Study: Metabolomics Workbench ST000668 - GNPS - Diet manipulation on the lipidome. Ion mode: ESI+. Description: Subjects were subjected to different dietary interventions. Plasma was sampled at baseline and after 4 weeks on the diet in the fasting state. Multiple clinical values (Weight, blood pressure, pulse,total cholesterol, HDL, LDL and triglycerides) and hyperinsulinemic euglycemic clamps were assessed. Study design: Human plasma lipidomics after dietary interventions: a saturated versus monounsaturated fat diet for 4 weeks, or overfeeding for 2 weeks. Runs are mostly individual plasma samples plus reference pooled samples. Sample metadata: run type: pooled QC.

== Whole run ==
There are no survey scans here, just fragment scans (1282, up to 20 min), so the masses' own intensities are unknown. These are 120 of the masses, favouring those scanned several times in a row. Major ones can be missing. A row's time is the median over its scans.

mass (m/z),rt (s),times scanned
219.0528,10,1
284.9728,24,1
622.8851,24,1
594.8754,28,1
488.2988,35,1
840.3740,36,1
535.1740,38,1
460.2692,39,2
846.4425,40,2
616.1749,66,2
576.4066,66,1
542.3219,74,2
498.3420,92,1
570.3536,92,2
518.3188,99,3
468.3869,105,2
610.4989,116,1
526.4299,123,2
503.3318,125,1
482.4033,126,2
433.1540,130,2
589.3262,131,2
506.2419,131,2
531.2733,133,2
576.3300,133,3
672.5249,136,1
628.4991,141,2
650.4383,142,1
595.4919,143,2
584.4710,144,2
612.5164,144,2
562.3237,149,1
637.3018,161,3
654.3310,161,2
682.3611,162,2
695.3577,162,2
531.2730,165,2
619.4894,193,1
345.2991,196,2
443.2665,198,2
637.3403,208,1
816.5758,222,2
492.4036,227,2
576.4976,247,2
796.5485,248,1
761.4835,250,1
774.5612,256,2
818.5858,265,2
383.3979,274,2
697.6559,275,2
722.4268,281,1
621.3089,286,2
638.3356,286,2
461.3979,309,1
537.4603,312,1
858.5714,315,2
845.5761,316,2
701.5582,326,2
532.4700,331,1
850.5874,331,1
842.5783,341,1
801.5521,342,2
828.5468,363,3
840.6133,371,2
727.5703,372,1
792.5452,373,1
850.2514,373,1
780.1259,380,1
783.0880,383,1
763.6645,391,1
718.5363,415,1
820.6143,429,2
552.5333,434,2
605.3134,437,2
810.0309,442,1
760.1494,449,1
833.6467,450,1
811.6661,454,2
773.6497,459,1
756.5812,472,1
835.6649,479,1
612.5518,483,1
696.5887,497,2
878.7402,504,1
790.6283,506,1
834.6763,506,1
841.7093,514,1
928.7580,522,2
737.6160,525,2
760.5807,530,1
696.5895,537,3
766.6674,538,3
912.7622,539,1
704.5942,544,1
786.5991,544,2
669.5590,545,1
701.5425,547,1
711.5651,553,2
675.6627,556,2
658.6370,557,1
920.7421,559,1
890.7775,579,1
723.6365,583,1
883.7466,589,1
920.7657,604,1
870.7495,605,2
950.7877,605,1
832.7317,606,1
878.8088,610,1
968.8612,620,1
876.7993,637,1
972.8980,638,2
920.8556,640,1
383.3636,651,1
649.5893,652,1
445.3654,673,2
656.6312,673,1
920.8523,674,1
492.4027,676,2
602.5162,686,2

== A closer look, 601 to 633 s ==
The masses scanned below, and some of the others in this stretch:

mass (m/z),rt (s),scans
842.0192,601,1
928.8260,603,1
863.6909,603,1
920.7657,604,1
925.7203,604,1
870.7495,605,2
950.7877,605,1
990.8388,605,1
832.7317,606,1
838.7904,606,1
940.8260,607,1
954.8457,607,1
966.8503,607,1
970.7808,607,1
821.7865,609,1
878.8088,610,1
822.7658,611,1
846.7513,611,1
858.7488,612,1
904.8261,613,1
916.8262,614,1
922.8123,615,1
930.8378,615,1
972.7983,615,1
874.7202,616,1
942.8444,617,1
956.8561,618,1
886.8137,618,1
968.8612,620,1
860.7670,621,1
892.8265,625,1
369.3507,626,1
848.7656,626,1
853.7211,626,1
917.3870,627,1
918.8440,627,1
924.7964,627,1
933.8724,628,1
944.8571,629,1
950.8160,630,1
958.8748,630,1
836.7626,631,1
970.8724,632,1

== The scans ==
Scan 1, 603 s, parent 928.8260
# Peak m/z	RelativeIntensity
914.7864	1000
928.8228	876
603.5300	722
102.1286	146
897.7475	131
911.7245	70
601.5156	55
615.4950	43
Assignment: The ion is C59H110NO6+.

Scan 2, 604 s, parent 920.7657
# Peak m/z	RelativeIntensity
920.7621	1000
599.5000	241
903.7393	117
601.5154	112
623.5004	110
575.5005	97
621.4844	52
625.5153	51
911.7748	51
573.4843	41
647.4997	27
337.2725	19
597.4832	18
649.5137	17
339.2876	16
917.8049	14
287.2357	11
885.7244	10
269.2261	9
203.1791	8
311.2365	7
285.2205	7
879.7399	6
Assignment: Lipid: TG 56:8 (C59H98O6, [M+NH4]+).
Peaks: 287.2357 C20H31O+; 337.2725 C21H37O3+; 339.2876 C21H39O3+; 573.4843 C37H65O4+; 575.5005 C37H67O4+; 597.4832 C39H65O4+; 599.5000 C39H67O4+; 601.5154 C39H69O4+; 621.4844 C41H65O4+; 623.5004 C41H67O4+; 625.5153 C41H69O4+; 647.4997 C43H67O4+; 649.5137 C43H69O4+; 885.7244 C59H97O5+; 903.7393 C59H99O6+; 920.7621 C59H102NO6+ (precursor)

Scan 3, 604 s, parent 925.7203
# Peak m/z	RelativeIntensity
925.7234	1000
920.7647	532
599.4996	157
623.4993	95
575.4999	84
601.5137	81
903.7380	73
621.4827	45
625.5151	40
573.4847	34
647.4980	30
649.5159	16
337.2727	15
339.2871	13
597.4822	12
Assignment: Comes out with scan 2, and together they fit one molecule, C59H98O6, as [M+NH4]+ there and [M+Na]+ here. That would make the ion C59H98NaO6+.

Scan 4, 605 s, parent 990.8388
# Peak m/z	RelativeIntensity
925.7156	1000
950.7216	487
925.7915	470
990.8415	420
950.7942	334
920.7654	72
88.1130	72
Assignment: Best ion formula, uncertain: C64H112NO6+. This scan alone may not settle the call. Some main peaks are unassigned, so the spectrum may be mixed.

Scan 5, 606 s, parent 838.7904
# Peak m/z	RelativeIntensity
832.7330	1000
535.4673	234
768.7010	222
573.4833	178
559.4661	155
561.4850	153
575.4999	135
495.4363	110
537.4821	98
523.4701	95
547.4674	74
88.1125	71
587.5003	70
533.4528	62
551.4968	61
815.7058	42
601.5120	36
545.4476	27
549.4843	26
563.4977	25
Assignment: Best ion formula, uncertain: C52H104NO6+. This scan alone may not settle the call. Some main peaks are unassigned, so the spectrum may be mixed.

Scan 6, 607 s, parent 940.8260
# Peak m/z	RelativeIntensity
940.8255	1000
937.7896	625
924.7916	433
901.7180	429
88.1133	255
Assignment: Best ion formula, uncertain: C60H110NO6+. This scan alone may not settle the call. Some main peaks are unassigned, so the spectrum may be mixed.

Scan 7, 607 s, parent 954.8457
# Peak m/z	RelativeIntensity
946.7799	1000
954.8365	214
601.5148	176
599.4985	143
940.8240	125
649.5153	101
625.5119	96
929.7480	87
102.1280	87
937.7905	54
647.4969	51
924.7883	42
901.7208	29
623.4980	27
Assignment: The ion is C61H112NO6+. This scan alone may not settle the call. Some main peaks are unassigned, so the spectrum may be mixed.

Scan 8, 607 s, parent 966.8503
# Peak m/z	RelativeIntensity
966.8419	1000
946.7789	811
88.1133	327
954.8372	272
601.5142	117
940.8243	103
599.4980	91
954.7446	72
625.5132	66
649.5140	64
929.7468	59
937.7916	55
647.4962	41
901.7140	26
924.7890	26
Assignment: Best ion formula, uncertain: C62H112NO6+. This scan alone may not settle the call.

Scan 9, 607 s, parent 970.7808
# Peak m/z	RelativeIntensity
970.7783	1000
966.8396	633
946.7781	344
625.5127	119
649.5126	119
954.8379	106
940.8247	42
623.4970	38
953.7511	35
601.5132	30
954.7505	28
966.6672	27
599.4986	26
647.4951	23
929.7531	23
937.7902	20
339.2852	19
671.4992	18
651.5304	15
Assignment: The ion is C63H104NO6+.

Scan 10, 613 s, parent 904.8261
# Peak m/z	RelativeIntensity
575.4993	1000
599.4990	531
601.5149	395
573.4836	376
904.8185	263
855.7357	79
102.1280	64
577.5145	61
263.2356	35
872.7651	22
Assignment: Best ion formula, uncertain: C57H110NO6+.

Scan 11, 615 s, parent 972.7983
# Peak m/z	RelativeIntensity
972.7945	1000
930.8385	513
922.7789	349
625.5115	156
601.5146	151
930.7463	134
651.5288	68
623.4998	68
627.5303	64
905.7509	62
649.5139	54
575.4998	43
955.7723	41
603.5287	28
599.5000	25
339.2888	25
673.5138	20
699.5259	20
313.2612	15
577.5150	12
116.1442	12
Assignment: Best ion formula, uncertain: C63H106NO6+.
Peaks: 339.2888 C21H39O3+; 575.4998 C37H67O4+; 599.5000 C39H67O4+; 601.5146 C39H69O4+; 603.5287 C39H71O4+; 623.4998 C41H67O4+; 627.5303 C41H71O4+; 649.5139 C43H69O4+; 651.5288 C43H71O4+; 905.7509 C59H101O6+; 922.7789 C59H104NO6+; 930.7463 C60H100NO6+; 955.7723 C63H103O6+; 972.7945 C63H106NO6+ (precursor)

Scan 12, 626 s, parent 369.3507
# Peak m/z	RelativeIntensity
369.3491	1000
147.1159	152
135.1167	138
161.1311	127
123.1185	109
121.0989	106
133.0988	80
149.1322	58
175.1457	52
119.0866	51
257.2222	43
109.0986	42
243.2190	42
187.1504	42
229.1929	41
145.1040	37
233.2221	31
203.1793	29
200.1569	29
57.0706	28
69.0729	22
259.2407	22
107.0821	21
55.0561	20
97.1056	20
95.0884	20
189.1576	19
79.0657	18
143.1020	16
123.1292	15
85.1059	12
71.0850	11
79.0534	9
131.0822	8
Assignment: The ion is C27H45+.

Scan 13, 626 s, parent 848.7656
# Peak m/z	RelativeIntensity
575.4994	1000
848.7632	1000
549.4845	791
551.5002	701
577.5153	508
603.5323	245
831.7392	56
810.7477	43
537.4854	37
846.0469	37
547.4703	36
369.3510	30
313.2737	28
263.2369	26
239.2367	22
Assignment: Level 3: TG 50:2 | C53H98O6 | [M+NH4]+.
Peaks: 549.4845 C35H65O4+; 551.5002 C35H67O4+; 575.4994 C37H67O4+; 577.5153 C37H69O4+; 603.5323 C39H71O4+; 810.7477 C50H100NO6+; 831.7392 C53H99O6+; 848.7632 C53H102NO6+ (precursor)

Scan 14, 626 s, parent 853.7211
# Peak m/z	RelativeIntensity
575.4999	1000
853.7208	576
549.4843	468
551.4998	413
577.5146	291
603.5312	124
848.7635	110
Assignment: Appears at about the same time as scan 13, and the two masses fit one molecule, C53H98O6, as [M+NH4]+ there and [M+Na]+ here. So this ion is probably C53H98NaO6+.

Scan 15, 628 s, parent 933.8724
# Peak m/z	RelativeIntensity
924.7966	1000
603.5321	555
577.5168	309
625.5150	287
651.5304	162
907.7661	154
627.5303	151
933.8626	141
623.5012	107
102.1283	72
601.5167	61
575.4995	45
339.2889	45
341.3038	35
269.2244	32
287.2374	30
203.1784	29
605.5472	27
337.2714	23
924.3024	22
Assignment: Best ion formula, uncertain: C59H114NO6+. What was isolated is the M+1 isotope of that ion.

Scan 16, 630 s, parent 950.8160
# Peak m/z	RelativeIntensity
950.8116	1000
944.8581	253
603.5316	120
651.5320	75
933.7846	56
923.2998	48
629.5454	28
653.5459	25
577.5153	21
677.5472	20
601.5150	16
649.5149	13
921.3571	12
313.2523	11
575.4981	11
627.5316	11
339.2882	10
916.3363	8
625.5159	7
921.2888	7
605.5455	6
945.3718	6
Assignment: Level 3: TG 58:7 | C61H104O6 | [M+NH4]+. Sum composition; the individual chains are not resolved.
Peaks: 313.2523 C22H33O+; 339.2882 C21H39O3+; 575.4981 C37H67O4+; 577.5153 C37H69O4+; 601.5150 C39H69O4+; 603.5316 C39H71O4+; 627.5316 C41H71O4+; 629.5454 C41H73O4+; 649.5149 C43H69O4+; 651.5320 C43H71O4+; 653.5459 C43H73O4+; 677.5472 C45H73O4+; 933.7846 C61H105O6+; 950.8116 C61H108NO6+ (precursor)

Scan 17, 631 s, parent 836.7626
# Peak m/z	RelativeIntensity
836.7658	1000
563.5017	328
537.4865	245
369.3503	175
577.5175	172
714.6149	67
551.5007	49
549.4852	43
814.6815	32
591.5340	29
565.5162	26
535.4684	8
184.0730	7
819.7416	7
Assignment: triacylglycerol; TG 49:1; C52H98O6; [M+NH4]+.
Peaks: 369.3503 C27H45+; 537.4865 C34H65O4+; 549.4852 C35H65O4+; 551.5007 C35H67O4+; 563.5017 C36H67O4+; 565.5162 C36H69O4+; 577.5175 C37H69O4+; 591.5340 C38H71O4+; 836.7658 C52H102NO6+ (precursor)

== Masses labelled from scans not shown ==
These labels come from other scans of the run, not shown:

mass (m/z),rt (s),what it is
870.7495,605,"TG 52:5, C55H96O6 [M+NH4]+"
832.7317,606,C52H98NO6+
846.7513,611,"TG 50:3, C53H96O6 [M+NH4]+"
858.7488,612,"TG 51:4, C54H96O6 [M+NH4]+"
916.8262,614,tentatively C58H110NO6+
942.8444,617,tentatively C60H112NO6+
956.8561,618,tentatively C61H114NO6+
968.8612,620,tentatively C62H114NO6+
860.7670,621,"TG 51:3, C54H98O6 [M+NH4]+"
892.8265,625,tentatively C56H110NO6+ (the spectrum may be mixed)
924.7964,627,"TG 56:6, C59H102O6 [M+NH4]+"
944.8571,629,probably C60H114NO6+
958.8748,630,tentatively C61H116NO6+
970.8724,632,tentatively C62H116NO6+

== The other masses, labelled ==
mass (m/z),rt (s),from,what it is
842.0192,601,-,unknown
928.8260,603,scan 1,probably C59H110NO6+
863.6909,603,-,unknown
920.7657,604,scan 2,"TG 56:8, C59H98O6 [M+NH4]+"
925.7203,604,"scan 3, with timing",probably [M+Na]+ of the molecule that gives 920.7657 (TG 56:8)
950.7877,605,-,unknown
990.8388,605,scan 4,tentatively C64H112NO6+ (the spectrum may be mixed)
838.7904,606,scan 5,tentatively C52H104NO6+ (the spectrum may be mixed)
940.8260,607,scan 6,tentatively C60H110NO6+ (the spectrum may be mixed)
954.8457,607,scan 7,probably C61H112NO6+ (the spectrum may be mixed)
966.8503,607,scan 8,tentatively C62H112NO6+
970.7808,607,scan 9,probably C63H104NO6+
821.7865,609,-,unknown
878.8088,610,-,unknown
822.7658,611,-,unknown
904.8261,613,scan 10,tentatively C57H110NO6+
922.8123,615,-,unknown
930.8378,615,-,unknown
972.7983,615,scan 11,tentatively C63H106NO6+
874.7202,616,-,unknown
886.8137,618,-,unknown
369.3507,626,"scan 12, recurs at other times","probably C27H45+ (perhaps background, or a peak's tail)"
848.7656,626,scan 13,"TG 50:2, C53H98O6 [M+NH4]+"
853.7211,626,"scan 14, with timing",probably [M+Na]+ of the molecule that gives 848.7656 (TG 50:2)
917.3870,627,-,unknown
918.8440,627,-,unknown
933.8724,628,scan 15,perhaps an isotope peak of C59H114NO6+
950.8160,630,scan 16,"TG 58:7, C61H104O6 [M+NH4]+"
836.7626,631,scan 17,"TG 49:1, C52H98O6 [M+NH4]+"

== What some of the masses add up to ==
- At 604 s, 2 masses probably come from one molecule, TG 56:8 (C59H98O6): 920.7657 [M+NH4]+ and 925.7203 [M+Na]+.
- At 626 s, 2 masses probably come from one molecule, TG 50:2 (C53H98O6): 848.7656 [M+NH4]+ and 853.7211 [M+Na]+.